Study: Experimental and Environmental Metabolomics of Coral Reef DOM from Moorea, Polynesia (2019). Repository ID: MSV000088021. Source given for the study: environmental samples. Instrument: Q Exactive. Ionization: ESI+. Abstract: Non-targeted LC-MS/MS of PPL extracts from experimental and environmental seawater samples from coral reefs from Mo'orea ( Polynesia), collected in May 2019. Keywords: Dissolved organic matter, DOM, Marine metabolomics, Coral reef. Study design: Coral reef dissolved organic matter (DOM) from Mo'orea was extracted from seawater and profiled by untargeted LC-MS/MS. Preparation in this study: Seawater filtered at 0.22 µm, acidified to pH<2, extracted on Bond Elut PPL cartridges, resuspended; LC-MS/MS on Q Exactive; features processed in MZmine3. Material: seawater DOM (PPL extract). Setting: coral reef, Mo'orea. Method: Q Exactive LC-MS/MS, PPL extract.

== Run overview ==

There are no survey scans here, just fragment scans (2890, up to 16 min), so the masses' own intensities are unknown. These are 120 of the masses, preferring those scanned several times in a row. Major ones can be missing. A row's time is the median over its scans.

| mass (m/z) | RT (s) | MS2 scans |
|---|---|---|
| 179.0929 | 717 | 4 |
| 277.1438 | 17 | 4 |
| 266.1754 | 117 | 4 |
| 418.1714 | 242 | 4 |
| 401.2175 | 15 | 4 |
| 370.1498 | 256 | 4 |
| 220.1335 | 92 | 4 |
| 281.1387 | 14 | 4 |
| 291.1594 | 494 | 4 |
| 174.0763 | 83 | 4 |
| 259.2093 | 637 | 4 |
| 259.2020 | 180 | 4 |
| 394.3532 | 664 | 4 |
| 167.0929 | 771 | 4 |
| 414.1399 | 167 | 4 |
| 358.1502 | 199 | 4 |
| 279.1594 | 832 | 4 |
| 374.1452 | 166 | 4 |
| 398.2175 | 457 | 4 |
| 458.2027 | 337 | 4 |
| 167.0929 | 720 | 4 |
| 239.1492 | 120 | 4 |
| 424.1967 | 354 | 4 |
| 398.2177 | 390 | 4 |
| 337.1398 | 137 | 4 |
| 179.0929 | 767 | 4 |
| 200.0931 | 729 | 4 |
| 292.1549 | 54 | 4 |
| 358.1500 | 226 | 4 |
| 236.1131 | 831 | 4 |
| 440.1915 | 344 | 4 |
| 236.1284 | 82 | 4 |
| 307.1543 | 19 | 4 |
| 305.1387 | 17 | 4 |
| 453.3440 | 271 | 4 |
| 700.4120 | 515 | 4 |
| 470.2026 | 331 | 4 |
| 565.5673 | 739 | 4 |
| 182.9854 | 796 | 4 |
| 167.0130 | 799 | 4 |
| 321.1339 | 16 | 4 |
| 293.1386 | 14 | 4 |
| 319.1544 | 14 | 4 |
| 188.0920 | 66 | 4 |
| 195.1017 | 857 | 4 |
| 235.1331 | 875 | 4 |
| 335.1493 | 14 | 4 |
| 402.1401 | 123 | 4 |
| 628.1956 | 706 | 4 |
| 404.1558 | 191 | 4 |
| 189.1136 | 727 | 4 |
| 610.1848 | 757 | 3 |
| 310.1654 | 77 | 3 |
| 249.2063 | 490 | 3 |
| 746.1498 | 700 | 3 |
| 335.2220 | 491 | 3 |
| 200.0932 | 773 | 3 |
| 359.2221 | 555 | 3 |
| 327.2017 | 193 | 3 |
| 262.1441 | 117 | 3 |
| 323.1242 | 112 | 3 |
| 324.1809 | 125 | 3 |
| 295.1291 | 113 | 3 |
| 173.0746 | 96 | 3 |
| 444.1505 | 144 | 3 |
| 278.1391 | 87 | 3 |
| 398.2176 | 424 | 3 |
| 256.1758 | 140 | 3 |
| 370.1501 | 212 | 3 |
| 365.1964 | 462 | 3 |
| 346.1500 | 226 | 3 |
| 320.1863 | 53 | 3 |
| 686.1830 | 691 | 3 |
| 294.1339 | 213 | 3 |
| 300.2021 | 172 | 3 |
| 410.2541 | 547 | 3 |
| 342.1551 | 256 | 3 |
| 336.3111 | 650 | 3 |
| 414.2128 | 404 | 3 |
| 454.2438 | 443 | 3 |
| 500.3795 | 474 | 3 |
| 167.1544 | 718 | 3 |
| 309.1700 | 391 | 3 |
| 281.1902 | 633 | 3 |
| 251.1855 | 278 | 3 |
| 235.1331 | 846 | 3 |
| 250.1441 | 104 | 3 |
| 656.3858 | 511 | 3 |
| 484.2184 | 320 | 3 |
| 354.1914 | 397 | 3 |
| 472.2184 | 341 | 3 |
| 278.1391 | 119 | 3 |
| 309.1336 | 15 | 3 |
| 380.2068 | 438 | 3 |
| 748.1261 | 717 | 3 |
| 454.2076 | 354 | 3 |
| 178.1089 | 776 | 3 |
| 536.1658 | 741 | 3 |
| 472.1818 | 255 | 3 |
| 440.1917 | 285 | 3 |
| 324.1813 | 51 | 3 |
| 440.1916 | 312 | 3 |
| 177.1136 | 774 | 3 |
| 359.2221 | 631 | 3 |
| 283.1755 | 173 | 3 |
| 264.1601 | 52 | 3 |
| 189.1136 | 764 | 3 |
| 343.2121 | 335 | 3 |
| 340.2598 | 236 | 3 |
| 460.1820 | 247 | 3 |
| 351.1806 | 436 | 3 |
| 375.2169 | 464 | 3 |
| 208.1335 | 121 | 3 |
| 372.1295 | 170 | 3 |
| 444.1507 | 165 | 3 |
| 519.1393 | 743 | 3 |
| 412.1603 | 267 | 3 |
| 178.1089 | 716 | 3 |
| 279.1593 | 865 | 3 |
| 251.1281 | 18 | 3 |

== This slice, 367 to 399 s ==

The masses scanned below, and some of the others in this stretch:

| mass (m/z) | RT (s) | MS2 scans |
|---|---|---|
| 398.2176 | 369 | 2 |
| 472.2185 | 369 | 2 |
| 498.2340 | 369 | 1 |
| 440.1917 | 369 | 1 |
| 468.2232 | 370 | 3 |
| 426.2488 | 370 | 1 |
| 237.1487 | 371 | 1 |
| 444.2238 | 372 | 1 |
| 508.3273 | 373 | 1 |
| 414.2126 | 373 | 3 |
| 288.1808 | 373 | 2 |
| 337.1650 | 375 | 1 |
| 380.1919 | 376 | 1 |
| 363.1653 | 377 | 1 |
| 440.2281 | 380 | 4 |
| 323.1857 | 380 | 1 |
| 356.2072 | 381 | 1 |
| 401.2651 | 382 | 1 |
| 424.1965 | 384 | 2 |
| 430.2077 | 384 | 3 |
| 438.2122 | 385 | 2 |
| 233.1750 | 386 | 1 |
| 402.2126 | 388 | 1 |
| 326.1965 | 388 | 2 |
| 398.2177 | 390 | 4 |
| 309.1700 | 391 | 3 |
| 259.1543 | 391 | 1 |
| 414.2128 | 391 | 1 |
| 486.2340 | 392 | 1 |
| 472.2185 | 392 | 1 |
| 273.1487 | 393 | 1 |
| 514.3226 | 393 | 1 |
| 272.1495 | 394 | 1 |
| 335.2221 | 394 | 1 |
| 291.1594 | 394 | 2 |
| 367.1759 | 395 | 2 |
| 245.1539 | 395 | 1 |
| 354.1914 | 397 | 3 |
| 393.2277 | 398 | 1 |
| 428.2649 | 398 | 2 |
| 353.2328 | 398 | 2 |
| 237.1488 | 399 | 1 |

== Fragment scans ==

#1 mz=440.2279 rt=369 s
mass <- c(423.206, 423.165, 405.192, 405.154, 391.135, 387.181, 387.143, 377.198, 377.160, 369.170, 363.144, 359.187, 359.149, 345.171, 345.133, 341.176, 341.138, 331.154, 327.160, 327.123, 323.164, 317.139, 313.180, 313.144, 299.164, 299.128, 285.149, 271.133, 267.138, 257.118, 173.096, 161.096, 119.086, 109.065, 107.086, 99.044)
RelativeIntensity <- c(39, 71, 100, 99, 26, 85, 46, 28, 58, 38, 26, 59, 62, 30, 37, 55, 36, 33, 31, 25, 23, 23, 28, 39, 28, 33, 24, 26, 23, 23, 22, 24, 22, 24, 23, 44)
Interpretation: Likely formula C22H30O8 ([M+NH4]+, ion C22H34NO8+). Estimated probability 0.94.
Peak assignments: m/z 99.044 C5H7O2+; m/z 107.086 C8H11+; m/z 109.065 C7H9O+; m/z 119.086 C9H11+; m/z 161.096 C11H13O+; m/z 173.096 C12H13O+; m/z 299.164 C19H23O3+; m/z 313.144 C19H21O4+; m/z 313.180 C20H25O3+; m/z 323.164 C21H23O3+; m/z 327.123 C19H19O5+; m/z 327.160 C20H23O4+; m/z 331.154 C19H23O5+; m/z 341.138 C20H21O5+; m/z 341.176 C21H25O4+; m/z 345.133 C19H21O6+; m/z 345.171 C20H25O5+; m/z 359.149 C20H23O6+; m/z 359.187 C21H27O5+; m/z 363.144 C19H23O7+; m/z 369.170 C22H25O5+; m/z 377.160 C20H25O7+; m/z 387.181 C22H27O6+ loss of 2 H2O + NH3; m/z 405.192 C22H29O7+ loss of H2O + NH3

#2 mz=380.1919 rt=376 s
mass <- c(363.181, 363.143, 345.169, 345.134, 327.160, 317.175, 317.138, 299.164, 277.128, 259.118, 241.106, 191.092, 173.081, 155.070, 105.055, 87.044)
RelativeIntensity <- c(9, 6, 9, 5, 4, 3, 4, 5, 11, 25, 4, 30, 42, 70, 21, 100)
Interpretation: Likely CC(O)CC(=O)OC(C)CC(=O)OC(C)CC(=O)OC(C)CC(=O)O (C16H26O9, [M+NH4]+). Estimated probability 0.71. Class: Carboxylic acids and derivatives.
Chance of each structure for C16H26O9 [M+NH4]+: CC(O)CC(=O)OC(C)CC(=O)OC(C)CC(=O)OC(C)CC(=O)O (0.71); something else (0.29)
Peak assignments: m/z 87.044 C4H7O2+; m/z 105.055 C4H9O3+; m/z 155.070 C8H11O3+; m/z 173.081 C8H13O4+; m/z 191.092 C8H15O5+; m/z 259.118 C12H19O6+; m/z 277.128 C12H21O7+

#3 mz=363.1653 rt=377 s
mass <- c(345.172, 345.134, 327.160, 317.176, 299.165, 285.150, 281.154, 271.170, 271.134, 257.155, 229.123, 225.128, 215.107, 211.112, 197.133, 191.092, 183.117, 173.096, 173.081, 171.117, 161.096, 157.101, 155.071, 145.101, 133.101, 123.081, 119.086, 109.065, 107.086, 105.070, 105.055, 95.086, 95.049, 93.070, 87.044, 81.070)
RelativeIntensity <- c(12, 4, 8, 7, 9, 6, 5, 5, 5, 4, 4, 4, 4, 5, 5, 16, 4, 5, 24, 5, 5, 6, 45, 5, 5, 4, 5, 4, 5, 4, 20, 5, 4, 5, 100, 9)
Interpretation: Appears at about the same time as scan 2, and the two masses fit one molecule, C16H26O9, as [M+NH4]+ there and [M+H]+ here. That would make the ion C16H27O9+.
Chance of each structure for C16H26O9 [M+H]+: CC(O)CC(=O)OC(C)CC(=O)OC(C)CC(=O)OC(C)CC(=O)O (0.50); something else (0.50)
Peak assignments: m/z 81.070 C6H9+; m/z 87.044 C4H7O2+; m/z 93.070 C7H9+; m/z 95.049 C6H7O+; m/z 95.086 C7H11+; m/z 105.055 C4H9O3+; m/z 105.070 C8H9+; m/z 107.086 C8H11+; m/z 109.065 C7H9O+; m/z 119.086 C9H11+; m/z 123.081 C8H11O+; m/z 133.101 C10H13+; m/z 155.071 C8H11O3+; m/z 157.101 C12H13+; m/z 161.096 C11H13O+; m/z 171.117 C13H15+; m/z 173.081 C8H13O4+; m/z 173.096 C12H13O+; m/z 183.117 C14H15+; m/z 191.092 C8H15O5+; m/z 197.133 C15H17+; m/z 211.112 C15H15O+; m/z 215.107 C14H15O2+; m/z 229.123 C15H17O2+

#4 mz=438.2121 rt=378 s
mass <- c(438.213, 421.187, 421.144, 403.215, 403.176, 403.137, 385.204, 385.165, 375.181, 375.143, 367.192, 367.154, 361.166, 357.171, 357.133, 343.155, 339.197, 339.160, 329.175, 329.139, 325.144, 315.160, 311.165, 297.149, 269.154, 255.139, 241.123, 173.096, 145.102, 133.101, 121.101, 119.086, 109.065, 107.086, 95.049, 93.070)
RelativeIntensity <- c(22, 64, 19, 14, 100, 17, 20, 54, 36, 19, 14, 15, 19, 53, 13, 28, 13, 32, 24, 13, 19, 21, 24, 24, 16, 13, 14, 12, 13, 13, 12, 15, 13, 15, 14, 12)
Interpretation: Likely formula C22H28O8 ([M+NH4]+, ion C22H32NO8+). Estimated probability 0.98.
Peak assignments: m/z 93.070 C7H9+; m/z 95.049 C6H7O+; m/z 107.086 C8H11+; m/z 109.065 C7H9O+; m/z 119.086 C9H11+; m/z 121.101 C9H13+; m/z 133.101 C10H13+; m/z 173.096 C12H13O+; m/z 241.123 C16H17O2+; m/z 255.139 C17H19O2+; m/z 269.154 C18H21O2+; m/z 297.149 C19H21O3+; m/z 311.165 C20H23O3+; m/z 315.160 C19H23O4+; m/z 325.144 C20H21O4+; m/z 329.139 C19H21O5+; m/z 329.175 C20H25O4+; m/z 339.160 C21H23O4+; m/z 343.155 C20H23O5+; m/z 357.133 C20H21O6+; m/z 357.171 C21H25O5+; m/z 361.166 C20H25O6+ loss of C2H7NO2; m/z 367.154 C22H23O5+; m/z 375.143 C20H23O7+; m/z 375.181 C21H27O6+ loss of CH5NO2; m/z 385.165 C22H25O6+ loss of 2 H2O + NH3; m/z 403.176 C22H27O7+ loss of H2O + NH3; m/z 421.187 C22H29O8+ loss of NH3; m/z 438.213 precursor

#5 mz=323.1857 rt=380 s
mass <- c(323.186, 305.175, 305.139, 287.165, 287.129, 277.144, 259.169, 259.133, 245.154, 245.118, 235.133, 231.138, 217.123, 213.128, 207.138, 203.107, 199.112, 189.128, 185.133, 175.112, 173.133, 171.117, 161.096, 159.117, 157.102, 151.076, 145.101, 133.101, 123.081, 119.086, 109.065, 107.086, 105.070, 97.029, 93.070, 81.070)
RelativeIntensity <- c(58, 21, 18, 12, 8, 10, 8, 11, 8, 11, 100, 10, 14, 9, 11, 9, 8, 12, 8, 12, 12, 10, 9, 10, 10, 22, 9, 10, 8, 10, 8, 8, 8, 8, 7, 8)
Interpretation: Ion formula C18H27O5+; adduct and structure open. Estimated probability 1.00.
Peak assignments: m/z 81.070 C6H9+; m/z 93.070 C7H9+; m/z 97.029 C5H5O2+; m/z 105.070 C8H9+; m/z 107.086 C8H11+; m/z 109.065 C7H9O+; m/z 119.086 C9H11+; m/z 123.081 C8H11O+; m/z 133.101 C10H13+; m/z 151.076 C9H11O2+; m/z 157.102 C12H13+; m/z 159.117 C12H15+; m/z 161.096 C11H13O+; m/z 171.117 C13H15+; m/z 173.133 C13H17+; m/z 175.112 C12H15O+; m/z 185.133 C14H17+; m/z 189.128 C13H17O+; m/z 203.107 C13H15O2+; m/z 207.138 C13H19O2+; m/z 213.128 C15H17O+; m/z 217.123 C14H17O2+; m/z 231.138 C15H19O2+ loss of C3H8O3; m/z 235.133 C14H19O3+ loss of C4H8O2; m/z 245.118 C15H17O3+; m/z 245.154 C16H21O2+ loss of C2H6O3; m/z 259.133 C16H19O3+; m/z 259.169 C17H23O2+ loss of CH2O2 + H2O; m/z 277.144 C16H21O4+ loss of C2H6O; m/z 287.165 C18H23O3+ loss of 2 H2O; m/z 305.175 C18H25O4+ loss of H2O; m/z 323.186 precursor

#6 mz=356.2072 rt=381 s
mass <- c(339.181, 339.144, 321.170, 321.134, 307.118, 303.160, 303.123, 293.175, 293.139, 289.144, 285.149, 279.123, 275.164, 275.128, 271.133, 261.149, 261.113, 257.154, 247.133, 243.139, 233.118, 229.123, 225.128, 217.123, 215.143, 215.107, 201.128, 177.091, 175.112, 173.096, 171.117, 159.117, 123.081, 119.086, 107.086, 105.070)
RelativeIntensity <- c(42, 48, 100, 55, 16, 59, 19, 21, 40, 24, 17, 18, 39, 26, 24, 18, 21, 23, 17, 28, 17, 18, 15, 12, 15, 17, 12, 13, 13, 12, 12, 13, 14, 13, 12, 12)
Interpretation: Likely formula C18H26O6 ([M+NH4]+, ion C18H30NO6+). Estimated probability 0.92.
Peak assignments: m/z 105.070 C8H9+; m/z 107.086 C8H11+; m/z 119.086 C9H11+; m/z 123.081 C8H11O+; m/z 159.117 C12H15+; m/z 171.117 C13H15+; m/z 173.096 C12H13O+; m/z 175.112 C12H15O+; m/z 177.091 C11H13O2+; m/z 215.143 C15H19O+; m/z 225.128 C16H17O+; m/z 229.123 C15H17O2+; m/z 243.139 C16H19O2+; m/z 247.133 C15H19O3+; m/z 257.154 C17H21O2+; m/z 261.113 C15H17O4+; m/z 261.149 C16H21O3+; m/z 271.133 C17H19O3+; m/z 275.128 C16H19O4+; m/z 275.164 C17H23O3+; m/z 279.123 C15H19O5+; m/z 285.149 C18H21O3+; m/z 289.144 C17H21O4+; m/z 293.139 C16H21O5+; m/z 293.175 C17H25O4+ loss of CH5NO2; m/z 303.160 C18H23O4+ loss of 2 H2O + NH3; m/z 321.170 C18H25O5+ loss of H2O + NH3; m/z 339.181 C18H27O6+ loss of NH3

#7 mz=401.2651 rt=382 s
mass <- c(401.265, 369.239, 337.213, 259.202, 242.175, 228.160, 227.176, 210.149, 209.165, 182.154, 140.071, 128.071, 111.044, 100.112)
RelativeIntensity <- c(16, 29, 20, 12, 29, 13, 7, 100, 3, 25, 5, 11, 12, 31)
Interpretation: Likely formula C20H36N2O6 ([M+H]+, ion C20H37N2O6+). Estimated probability 1.00. Class: Fatty Acyls.
Chance of each structure for C20H36N2O6 [M+H]+: COC(=O)CCCCC(=O)NCCCCCCNC(=O)CCCCC(=O)OC (0.24); O=C(O)CCCCCC(=O)NCCCCCCNC(=O)CCCCCC(=O)O (0.03); something else (0.73)
Peak assignments: m/z 100.112 C6H14N+; m/z 111.044 C6H7O2+; m/z 128.071 C6H10NO2+; m/z 140.071 C7H10NO2+; m/z 182.154 C11H20NO+; m/z 210.149 C12H20NO2+; m/z 227.176 C12H23N2O2+; m/z 228.160 C12H22NO3+; m/z 242.175 C13H24NO3+; m/z 259.202 C13H27N2O3+; m/z 337.213 C18H29N2O4+; m/z 369.239 C19H33N2O5+ loss of CH4O; m/z 401.265 precursor

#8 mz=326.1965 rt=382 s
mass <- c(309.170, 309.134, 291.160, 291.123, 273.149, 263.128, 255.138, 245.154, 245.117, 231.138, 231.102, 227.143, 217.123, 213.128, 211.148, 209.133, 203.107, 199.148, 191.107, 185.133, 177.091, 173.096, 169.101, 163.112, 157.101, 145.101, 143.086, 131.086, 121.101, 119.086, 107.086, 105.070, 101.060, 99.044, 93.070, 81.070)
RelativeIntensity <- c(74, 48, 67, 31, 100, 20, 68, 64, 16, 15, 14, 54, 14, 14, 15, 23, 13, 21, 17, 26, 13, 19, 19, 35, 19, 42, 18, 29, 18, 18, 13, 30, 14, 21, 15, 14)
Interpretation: Likely formula C17H24O5 ([M+NH4]+, ion C17H28NO5+). Estimated probability 0.97.
Peak assignments: m/z 81.070 C6H9+; m/z 93.070 C7H9+; m/z 99.044 C5H7O2+; m/z 101.060 C5H9O2+; m/z 105.070 C8H9+; m/z 107.086 C8H11+; m/z 119.086 C9H11+; m/z 121.101 C9H13+; m/z 131.086 C10H11+; m/z 143.086 C11H11+; m/z 157.101 C12H13+; m/z 163.112 C11H15O+; m/z 169.101 C13H13+; m/z 173.096 C12H13O+; m/z 177.091 C11H13O2+; m/z 185.133 C14H17+; m/z 191.107 C12H15O2+; m/z 199.148 C15H19+; m/z 209.133 C16H17+; m/z 211.148 C16H19+; m/z 213.128 C15H17O+; m/z 217.123 C14H17O2+; m/z 227.143 C16H19O+; m/z 231.102 C14H15O3+; m/z 231.138 C15H19O2+; m/z 245.117 C15H17O3+; m/z 245.154 C16H21O2+; m/z 255.138 C17H19O2+; m/z 263.128 C15H19O4+; m/z 273.149 C17H21O3+ loss of 2 H2O + NH3; m/z 291.160 C17H23O4+ loss of H2O + NH3; m/z 309.170 C17H25O5+ loss of NH3

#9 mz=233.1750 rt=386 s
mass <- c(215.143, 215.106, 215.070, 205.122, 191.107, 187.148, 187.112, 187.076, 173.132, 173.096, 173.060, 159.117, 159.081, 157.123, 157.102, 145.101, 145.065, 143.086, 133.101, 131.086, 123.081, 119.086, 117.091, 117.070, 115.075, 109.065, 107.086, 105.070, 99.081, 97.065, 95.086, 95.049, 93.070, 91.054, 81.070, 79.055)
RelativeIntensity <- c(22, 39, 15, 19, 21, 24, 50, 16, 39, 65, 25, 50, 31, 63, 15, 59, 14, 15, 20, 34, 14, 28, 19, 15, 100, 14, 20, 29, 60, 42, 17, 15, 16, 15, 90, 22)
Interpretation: Ion formula C12H25O4+; adduct and structure open. Estimated probability 0.99.
Peak assignments: m/z 79.055 C6H7+; m/z 81.070 C6H9+; m/z 91.054 C7H7+; m/z 93.070 C7H9+; m/z 95.049 C6H7O+; m/z 95.086 C7H11+; m/z 97.065 C6H9O+; m/z 99.081 C6H11O+; m/z 105.070 C8H9+; m/z 107.086 C8H11+; m/z 109.065 C7H9O+; m/z 115.075 C6H11O2+; m/z 117.070 C9H9+; m/z 117.091 C6H13O2+; m/z 119.086 C9H11+; m/z 123.081 C8H11O+; m/z 131.086 C10H11+; m/z 133.101 C10H13+; m/z 157.123 C9H17O2+ loss of C3H8O2

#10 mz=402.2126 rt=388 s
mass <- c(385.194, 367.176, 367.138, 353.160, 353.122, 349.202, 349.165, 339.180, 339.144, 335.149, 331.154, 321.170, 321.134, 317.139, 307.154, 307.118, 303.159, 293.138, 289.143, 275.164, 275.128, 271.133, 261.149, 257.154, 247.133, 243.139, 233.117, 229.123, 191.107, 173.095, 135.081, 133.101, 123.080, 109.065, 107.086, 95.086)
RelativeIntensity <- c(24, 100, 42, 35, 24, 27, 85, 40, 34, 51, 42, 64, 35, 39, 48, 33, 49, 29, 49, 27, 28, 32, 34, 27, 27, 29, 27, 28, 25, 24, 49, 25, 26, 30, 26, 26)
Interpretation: Likely formula C19H28O8 ([M+NH4]+, ion C19H32NO8+). Estimated probability 0.98.
Peak assignments: m/z 95.086 C7H11+; m/z 107.086 C8H11+; m/z 109.065 C7H9O+; m/z 123.080 C8H11O+; m/z 133.101 C10H13+; m/z 135.081 C9H11O+; m/z 191.107 C12H15O2+; m/z 243.139 C16H19O2+; m/z 257.154 C17H21O2+; m/z 261.149 C16H21O3+; m/z 271.133 C17H19O3+; m/z 275.128 C16H19O4+; m/z 275.164 C17H23O3+; m/z 289.143 C17H21O4+; m/z 293.138 C16H21O5+; m/z 303.159 C18H23O4+; m/z 307.118 C16H19O6+; m/z 307.154 C17H23O5+; m/z 317.139 C18H21O5+; m/z 321.134 C17H21O6+; m/z 321.170 C18H25O5+; m/z 331.154 C19H23O5+; m/z 335.149 C18H23O6+; m/z 339.144 C17H23O7+; m/z 339.180 C18H27O6+ loss of CH5NO2; m/z 349.165 C19H25O6+ loss of 2 H2O + NH3; m/z 353.160 C18H25O7+; m/z 367.176 C19H27O7+ loss of H2O + NH3

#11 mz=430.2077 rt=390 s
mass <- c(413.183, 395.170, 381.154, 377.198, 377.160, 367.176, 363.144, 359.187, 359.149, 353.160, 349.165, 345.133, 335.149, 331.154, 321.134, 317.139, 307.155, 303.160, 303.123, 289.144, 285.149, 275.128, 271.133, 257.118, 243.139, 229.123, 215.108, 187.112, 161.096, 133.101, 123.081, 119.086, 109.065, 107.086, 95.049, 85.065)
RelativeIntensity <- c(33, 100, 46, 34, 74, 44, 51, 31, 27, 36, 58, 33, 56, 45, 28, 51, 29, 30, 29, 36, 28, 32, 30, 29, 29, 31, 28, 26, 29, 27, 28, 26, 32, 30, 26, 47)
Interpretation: Likely formula C20H28O9 ([M+NH4]+, ion C20H32NO9+). Estimated probability 0.98.
Peak assignments: m/z 85.065 C5H9O+; m/z 95.049 C6H7O+; m/z 107.086 C8H11+; m/z 109.065 C7H9O+; m/z 119.086 C9H11+; m/z 123.081 C8H11O+; m/z 133.101 C10H13+; m/z 161.096 C11H13O+; m/z 187.112 C13H15O+; m/z 215.108 C14H15O2+; m/z 229.123 C15H17O2+; m/z 271.133 C17H19O3+; m/z 285.149 C18H21O3+; m/z 289.144 C17H21O4+; m/z 303.123 C17H19O5+; m/z 303.160 C18H23O4+; m/z 307.155 C17H23O5+; m/z 317.139 C18H21O5+; m/z 321.134 C17H21O6+; m/z 331.154 C19H23O5+; m/z 335.149 C18H23O6+; m/z 345.133 C19H21O6+; m/z 349.165 C19H25O6+; m/z 353.160 C18H25O7+ loss of C2H7NO2; m/z 359.149 C20H23O6+; m/z 363.144 C19H23O7+; m/z 367.176 C19H27O7+ loss of CH5NO2; m/z 377.160 C20H25O7+ loss of 2 H2O + NH3; m/z 381.154 C19H25O8+; m/z 395.170 C20H27O8+ loss of H2O + NH3

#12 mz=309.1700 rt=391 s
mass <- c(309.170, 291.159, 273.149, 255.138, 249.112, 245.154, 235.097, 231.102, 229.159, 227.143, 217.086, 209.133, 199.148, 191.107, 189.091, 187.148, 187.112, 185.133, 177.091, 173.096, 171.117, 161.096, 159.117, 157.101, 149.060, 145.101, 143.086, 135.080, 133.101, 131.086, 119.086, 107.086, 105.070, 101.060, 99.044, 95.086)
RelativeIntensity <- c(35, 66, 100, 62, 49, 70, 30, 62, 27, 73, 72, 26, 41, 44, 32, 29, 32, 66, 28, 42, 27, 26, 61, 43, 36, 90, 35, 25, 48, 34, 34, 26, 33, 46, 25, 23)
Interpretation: Elutes with scan 8, and together they fit one molecule, C17H24O5, as [M+NH4]+ there and [M+H]+ here. So this ion is probably C17H25O5+.
Peak assignments: m/z 95.086 C7H11+; m/z 99.044 C5H7O2+; m/z 101.060 C5H9O2+; m/z 105.070 C8H9+; m/z 107.086 C8H11+; m/z 119.086 C9H11+; m/z 131.086 C10H11+; m/z 133.101 C10H13+; m/z 135.080 C9H11O+; m/z 143.086 C11H11+; m/z 149.060 C9H9O2+; m/z 157.101 C12H13+; m/z 159.117 C12H15+; m/z 161.096 C11H13O+; m/z 171.117 C13H15+; m/z 173.096 C12H13O+; m/z 177.091 C11H13O2+; m/z 185.133 C14H17+; m/z 187.112 C13H15O+; m/z 187.148 C14H19+; m/z 189.091 C12H13O2+; m/z 191.107 C12H15O2+; m/z 199.148 C15H19+; m/z 209.133 C16H17+; m/z 227.143 C16H19O+; m/z 229.159 C16H21O+ loss of CH4O4; m/z 231.102 C14H15O3+; m/z 235.097 C13H15O4+ loss of C4H10O; m/z 245.154 C16H21O2+ loss of CH2O2 + H2O; m/z 249.112 C14H17O4+ loss of C3H8O; m/z 255.138 C17H19O2+ loss of 3 H2O; m/z 273.149 C17H21O3+ loss of 2 H2O; m/z 291.159 C17H23O4+ loss of H2O; m/z 309.170 precursor

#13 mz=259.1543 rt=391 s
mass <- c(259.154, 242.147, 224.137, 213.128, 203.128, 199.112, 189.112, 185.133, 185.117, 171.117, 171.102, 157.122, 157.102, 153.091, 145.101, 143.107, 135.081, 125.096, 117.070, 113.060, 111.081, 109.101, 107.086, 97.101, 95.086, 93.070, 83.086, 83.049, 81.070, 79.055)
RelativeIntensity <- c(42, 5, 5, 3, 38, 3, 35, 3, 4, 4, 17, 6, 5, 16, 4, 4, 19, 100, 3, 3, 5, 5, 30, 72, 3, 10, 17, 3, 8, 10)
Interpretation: Ion formula C13H23O5+; adduct and structure open. Estimated probability 1.00.
Peak assignments: m/z 79.055 C6H7+; m/z 81.070 C6H9+; m/z 83.086 C6H11+; m/z 93.070 C7H9+; m/z 97.101 C7H13+; m/z 107.086 C8H11+; m/z 109.101 C8H13+; m/z 111.081 C7H11O+; m/z 125.096 C8H13O+; m/z 135.081 C9H11O+; m/z 143.107 C8H15O2+; m/z 153.091 C9H13O2+; m/z 157.102 C12H13+; m/z 157.122 C9H17O2+; m/z 171.102 C9H15O3+ loss of C4H8O2; m/z 189.112 C9H17O4+ loss of C4H6O; m/z 203.128 C10H19O4+ loss of C3H4O; m/z 259.154 precursor

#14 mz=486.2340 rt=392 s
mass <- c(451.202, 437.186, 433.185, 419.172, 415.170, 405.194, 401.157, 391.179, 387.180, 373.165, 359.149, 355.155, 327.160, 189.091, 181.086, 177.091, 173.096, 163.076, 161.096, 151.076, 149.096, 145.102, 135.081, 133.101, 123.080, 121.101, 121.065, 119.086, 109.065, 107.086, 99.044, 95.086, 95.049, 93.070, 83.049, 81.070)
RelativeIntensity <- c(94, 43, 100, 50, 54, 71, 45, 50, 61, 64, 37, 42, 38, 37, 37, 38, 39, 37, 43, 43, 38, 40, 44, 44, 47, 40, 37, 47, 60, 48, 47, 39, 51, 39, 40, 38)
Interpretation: Likely formula C23H32O10 ([M+NH4]+, ion C23H36NO10+). Estimated probability 0.95.
Peak assignments: m/z 81.070 C6H9+; m/z 83.049 C5H7O+; m/z 93.070 C7H9+; m/z 95.049 C6H7O+; m/z 95.086 C7H11+; m/z 99.044 C5H7O2+; m/z 107.086 C8H11+; m/z 109.065 C7H9O+; m/z 119.086 C9H11+; m/z 121.065 C8H9O+; m/z 121.101 C9H13+; m/z 123.080 C8H11O+; m/z 133.101 C10H13+; m/z 135.081 C9H11O+; m/z 149.096 C10H13O+; m/z 151.076 C9H11O2+; m/z 161.096 C11H13O+; m/z 163.076 C10H11O2+; m/z 173.096 C12H13O+; m/z 177.091 C11H13O2+; m/z 181.086 C10H13O3+; m/z 189.091 C12H13O2+; m/z 327.160 C20H23O4+; m/z 355.155 C21H23O5+; m/z 359.149 C20H23O6+; m/z 373.165 C21H25O6+; m/z 387.180 C22H27O6+; m/z 419.172 C22H27O8+; m/z 433.185 C23H29O8+ loss of 2 H2O + NH3

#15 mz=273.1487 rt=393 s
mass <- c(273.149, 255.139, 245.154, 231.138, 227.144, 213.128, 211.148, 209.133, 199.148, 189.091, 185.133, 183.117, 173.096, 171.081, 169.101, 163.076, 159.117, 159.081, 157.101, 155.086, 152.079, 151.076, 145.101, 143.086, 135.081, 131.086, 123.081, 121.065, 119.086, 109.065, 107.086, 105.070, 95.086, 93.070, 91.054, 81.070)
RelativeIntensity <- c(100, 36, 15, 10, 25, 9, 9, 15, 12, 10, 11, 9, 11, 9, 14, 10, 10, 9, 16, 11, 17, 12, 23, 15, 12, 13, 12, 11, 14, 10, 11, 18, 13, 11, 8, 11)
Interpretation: Elutes with scan 8, and together they fit one molecule, C17H24O5, as [M+NH4]+ there and [M+H-2H2O]+ here. So this ion is probably C17H21O3+.
Peak assignments: m/z 81.070 C6H9+; m/z 91.054 C7H7+; m/z 93.070 C7H9+; m/z 95.086 C7H11+; m/z 105.070 C8H9+; m/z 107.086 C8H11+; m/z 109.065 C7H9O+; m/z 119.086 C9H11+; m/z 121.065 C8H9O+; m/z 123.081 C8H11O+; m/z 131.086 C10H11+; m/z 135.081 C9H11O+; m/z 143.086 C11H11+; m/z 151.076 C9H11O2+; m/z 155.086 C12H11+; m/z 157.101 C12H13+; m/z 159.081 C11H11O+; m/z 159.117 C12H15+; m/z 163.076 C10H11O2+; m/z 169.101 C13H13+; m/z 171.081 C12H11O+; m/z 173.096 C12H13O+; m/z 183.117 C14H15+ loss of C3H6O3; m/z 185.133 C14H17+ loss of C3H4O3; m/z 189.091 C12H13O2+ loss of C5H8O; m/z 199.148 C15H19+ loss of C2H2O3; m/z 209.133 C16H17+ loss of CH2O2 + H2O; m/z 211.148 C16H19+ loss of CH2O3; m/z 213.128 C15H17O+ loss of C2H4O2; m/z 227.144 C16H19O+ loss of CH2O2; m/z 231.138 C15H19O2+ loss of C2H2O; m/z 245.154 C16H21O2+ loss of CO; m/z 255.139 C17H19O2+ loss of H2O; m/z 273.149 precursor

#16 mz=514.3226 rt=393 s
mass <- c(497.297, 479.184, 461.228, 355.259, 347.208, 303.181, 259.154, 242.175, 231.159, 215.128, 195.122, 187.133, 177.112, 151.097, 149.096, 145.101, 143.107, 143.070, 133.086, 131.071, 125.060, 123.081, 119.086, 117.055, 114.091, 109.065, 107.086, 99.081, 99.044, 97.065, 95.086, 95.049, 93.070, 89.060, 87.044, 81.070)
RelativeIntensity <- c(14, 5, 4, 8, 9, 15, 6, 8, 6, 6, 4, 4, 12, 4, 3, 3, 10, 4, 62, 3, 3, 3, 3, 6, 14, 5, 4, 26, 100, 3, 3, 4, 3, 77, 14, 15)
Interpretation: Likely formula C23H44O11 ([M+NH4]+, ion C23H48NO11+). Estimated probability 0.94.
Peak assignments: m/z 81.070 C6H9+; m/z 87.044 C4H7O2+; m/z 89.060 C4H9O2+; m/z 95.049 C6H7O+; m/z 99.044 C5H7O2+; m/z 99.081 C6H11O+; m/z 107.086 C8H11+; m/z 109.065 C7H9O+; m/z 117.055 C5H9O3+; m/z 133.086 C6H13O3+; m/z 143.107 C8H15O2+; m/z 177.112 C8H17O4+; m/z 215.128 C11H19O4+; m/z 231.159 C12H23O4+; m/z 242.175 C13H24NO3+; m/z 259.154 C13H23O5+; m/z 497.297 C23H45O11+ loss of NH3

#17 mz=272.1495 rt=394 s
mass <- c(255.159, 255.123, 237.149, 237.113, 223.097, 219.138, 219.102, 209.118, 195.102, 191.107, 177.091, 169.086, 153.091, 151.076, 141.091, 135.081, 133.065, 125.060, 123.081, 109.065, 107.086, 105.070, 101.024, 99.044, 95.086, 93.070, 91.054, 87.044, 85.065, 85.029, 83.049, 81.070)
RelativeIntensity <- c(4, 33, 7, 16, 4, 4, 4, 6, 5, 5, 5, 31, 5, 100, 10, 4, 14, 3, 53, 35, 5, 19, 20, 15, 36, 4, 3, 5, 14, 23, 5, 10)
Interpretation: Likely formula C13H18O5 ([M+NH4]+, ion C13H22NO5+). Estimated probability 0.99.
Peak assignments: m/z 81.070 C6H9+; m/z 83.049 C5H7O+; m/z 85.029 C4H5O2+; m/z 85.065 C5H9O+; m/z 87.044 C4H7O2+; m/z 93.070 C7H9+; m/z 95.086 C7H11+; m/z 99.044 C5H7O2+; m/z 101.024 C4H5O3+; m/z 105.070 C8H9+; m/z 107.086 C8H11+; m/z 109.065 C7H9O+; m/z 123.081 C8H11O+; m/z 133.065 C9H9O+; m/z 135.081 C9H11O+; m/z 141.091 C8H13O2+; m/z 151.076 C9H11O2+; m/z 153.091 C9H13O2+; m/z 169.086 C9H13O3+; m/z 177.091 C11H13O2+; m/z 191.107 C12H15O2+; m/z 195.102 C11H15O3+ loss of C2H7NO2; m/z 209.118 C12H17O3+ loss of CH5NO2; m/z 219.102 C13H15O3+ loss of 2 H2O + NH3; m/z 237.113 C13H17O4+ loss of H2O + NH3; m/z 255.123 C13H19O5+ loss of NH3

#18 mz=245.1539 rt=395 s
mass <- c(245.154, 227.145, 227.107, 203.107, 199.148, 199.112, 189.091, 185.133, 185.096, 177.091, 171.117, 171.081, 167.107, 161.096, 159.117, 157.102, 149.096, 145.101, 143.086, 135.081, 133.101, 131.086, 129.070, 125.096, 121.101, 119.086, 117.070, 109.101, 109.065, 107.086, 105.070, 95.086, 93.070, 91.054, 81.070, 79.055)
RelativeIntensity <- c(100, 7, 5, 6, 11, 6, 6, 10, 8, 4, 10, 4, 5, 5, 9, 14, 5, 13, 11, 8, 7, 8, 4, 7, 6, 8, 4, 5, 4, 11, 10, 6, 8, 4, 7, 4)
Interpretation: Ion formula C16H21O2+; adduct and structure open. Estimated probability 1.00.
Peak assignments: m/z 79.055 C6H7+; m/z 81.070 C6H9+; m/z 91.054 C7H7+; m/z 93.070 C7H9+; m/z 95.086 C7H11+; m/z 105.070 C8H9+; m/z 107.086 C8H11+; m/z 109.065 C7H9O+; m/z 109.101 C8H13+; m/z 117.070 C9H9+; m/z 119.086 C9H11+; m/z 121.101 C9H13+; m/z 125.096 C8H13O+; m/z 129.070 C10H9+; m/z 131.086 C10H11+; m/z 133.101 C10H13+; m/z 135.081 C9H11O+; m/z 143.086 C11H11+; m/z 149.096 C10H13O+ loss of C6H8O; m/z 157.102 C12H13+ loss of C4H8O2; m/z 159.117 C12H15+ loss of C4H6O2; m/z 161.096 C11H13O+ loss of C5H8O; m/z 167.107 C10H15O2+ loss of C6H6; m/z 171.081 C12H11O+ loss of C4H10O; m/z 171.117 C13H15+ loss of C3H6O2; m/z 177.091 C11H13O2+ loss of C5H8; m/z 185.096 C13H13O+ loss of C3H8O; m/z 185.133 C14H17+ loss of C2H4O2; m/z 189.091 C12H13O2+ loss of C4H8; m/z 199.112 C14H15O+ loss of C2H6O; m/z 199.148 C15H19+ loss of CH2O2; m/z 203.107 C13H15O2+ loss of C3H6; m/z 245.154 precursor

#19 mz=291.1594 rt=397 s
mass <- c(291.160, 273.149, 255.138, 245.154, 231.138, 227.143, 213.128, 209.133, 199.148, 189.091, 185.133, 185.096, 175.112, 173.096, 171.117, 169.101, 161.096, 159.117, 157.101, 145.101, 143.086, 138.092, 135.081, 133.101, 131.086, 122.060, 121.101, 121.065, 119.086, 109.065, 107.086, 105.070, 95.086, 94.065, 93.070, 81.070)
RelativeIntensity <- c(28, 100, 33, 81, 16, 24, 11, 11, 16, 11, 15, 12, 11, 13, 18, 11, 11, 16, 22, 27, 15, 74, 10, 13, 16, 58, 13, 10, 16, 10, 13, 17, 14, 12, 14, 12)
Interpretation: Ion formula C17H23O4+; adduct and structure open. Estimated probability 1.00.
Peak assignments: m/z 81.070 C6H9+; m/z 93.070 C7H9+; m/z 95.086 C7H11+; m/z 105.070 C8H9+; m/z 107.086 C8H11+; m/z 109.065 C7H9O+; m/z 119.086 C9H11+; m/z 121.065 C8H9O+; m/z 121.101 C9H13+; m/z 131.086 C10H11+; m/z 133.101 C10H13+; m/z 135.081 C9H11O+; m/z 143.086 C11H11+; m/z 157.101 C12H13+; m/z 159.117 C12H15+; m/z 161.096 C11H13O+; m/z 169.101 C13H13+; m/z 171.117 C13H15+; m/z 173.096 C12H13O+; m/z 175.112 C12H15O+; m/z 185.096 C13H13O+; m/z 185.133 C14H17+; m/z 189.091 C12H13O2+; m/z 199.148 C15H19+ loss of C2H4O4; m/z 209.133 C16H17+; m/z 213.128 C15H17O+ loss of C2H6O3; m/z 227.143 C16H19O+ loss of CH2O2 + H2O; m/z 231.138 C15H19O2+ loss of C2H4O2; m/z 245.154 C16H21O2+ loss of CH2O2; m/z 255.138 C17H19O2+ loss of 2 H2O; m/z 273.149 C17H21O3+ loss of H2O; m/z 291.160 precursor

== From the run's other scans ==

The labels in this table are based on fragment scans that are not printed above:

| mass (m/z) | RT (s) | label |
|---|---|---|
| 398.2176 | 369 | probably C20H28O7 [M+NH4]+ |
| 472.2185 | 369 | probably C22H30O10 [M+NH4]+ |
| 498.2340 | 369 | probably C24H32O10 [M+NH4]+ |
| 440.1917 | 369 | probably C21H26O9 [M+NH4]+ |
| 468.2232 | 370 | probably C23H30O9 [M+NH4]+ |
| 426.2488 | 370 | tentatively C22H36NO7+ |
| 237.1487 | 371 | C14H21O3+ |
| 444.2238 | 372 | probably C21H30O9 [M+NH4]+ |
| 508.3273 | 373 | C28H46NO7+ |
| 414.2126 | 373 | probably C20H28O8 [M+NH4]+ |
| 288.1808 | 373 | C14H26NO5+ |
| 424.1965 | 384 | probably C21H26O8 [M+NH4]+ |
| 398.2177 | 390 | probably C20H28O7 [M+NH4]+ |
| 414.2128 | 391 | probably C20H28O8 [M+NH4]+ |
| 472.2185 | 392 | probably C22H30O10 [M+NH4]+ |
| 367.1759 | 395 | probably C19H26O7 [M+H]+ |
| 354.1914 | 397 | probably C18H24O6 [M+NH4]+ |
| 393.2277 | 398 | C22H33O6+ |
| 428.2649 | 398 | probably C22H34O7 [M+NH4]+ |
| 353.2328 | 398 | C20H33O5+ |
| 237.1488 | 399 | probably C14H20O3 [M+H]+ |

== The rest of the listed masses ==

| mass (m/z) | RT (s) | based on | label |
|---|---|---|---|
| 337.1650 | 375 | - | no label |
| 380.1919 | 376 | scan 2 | likely CC(O)CC(=O)OC(C)CC(=O)OC(C)CC(=O)OC(C)CC(=O)O, C16H26O9 [M+NH4]+ |
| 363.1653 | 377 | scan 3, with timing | probably [M+H]+ of the molecule that gives 380.1919 (C16H26O9) |
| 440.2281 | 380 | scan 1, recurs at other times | probably C22H30O8 [M+NH4]+ (perhaps background, or a peak's tail) |
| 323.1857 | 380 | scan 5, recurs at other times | C18H27O5+ (perhaps background, or a peak's tail) |
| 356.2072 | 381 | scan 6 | probably C18H26O6 [M+NH4]+ |
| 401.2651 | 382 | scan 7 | probably C20H36N2O6 [M+H]+ |
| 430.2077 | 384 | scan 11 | probably C20H28O9 [M+NH4]+ |
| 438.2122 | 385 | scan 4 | probably C22H28O8 [M+NH4]+ |
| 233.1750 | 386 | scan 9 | C12H25O4+ |
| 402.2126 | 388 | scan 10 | probably C19H28O8 [M+NH4]+ |
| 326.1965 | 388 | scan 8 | probably C17H24O5 [M+NH4]+ |
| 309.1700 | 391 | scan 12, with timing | probably [M+H]+ of the molecule that gives 326.1965 (C17H24O5) |
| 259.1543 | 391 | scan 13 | C13H23O5+ |
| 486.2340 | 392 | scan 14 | probably C23H32O10 [M+NH4]+ |
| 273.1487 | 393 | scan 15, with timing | probably [M+H-2H2O]+ of the molecule that gives 326.1965 (C17H24O5) |
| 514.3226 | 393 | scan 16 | probably C23H44O11 [M+NH4]+, in a PEG-type series, so probably a contaminant |
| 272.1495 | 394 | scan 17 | probably C13H18O5 [M+NH4]+ |
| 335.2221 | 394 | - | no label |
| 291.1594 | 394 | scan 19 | C17H23O4+ |
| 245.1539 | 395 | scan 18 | C16H21O2+ |

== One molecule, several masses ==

- At 376 s, 2 masses probably come from one molecule, likely CC(O)CC(=O)OC(C)CC(=O)OC(C)CC(=O)OC(C)CC(=O)O (C16H26O9): 380.1919 [M+NH4]+ and 363.1653 [M+H]+.
- At 388 s, 3 masses probably come from one molecule, C17H24O5: 326.1965 [M+NH4]+, 309.1700 [M+H]+ and 273.1487 [M+H-2H2O]+.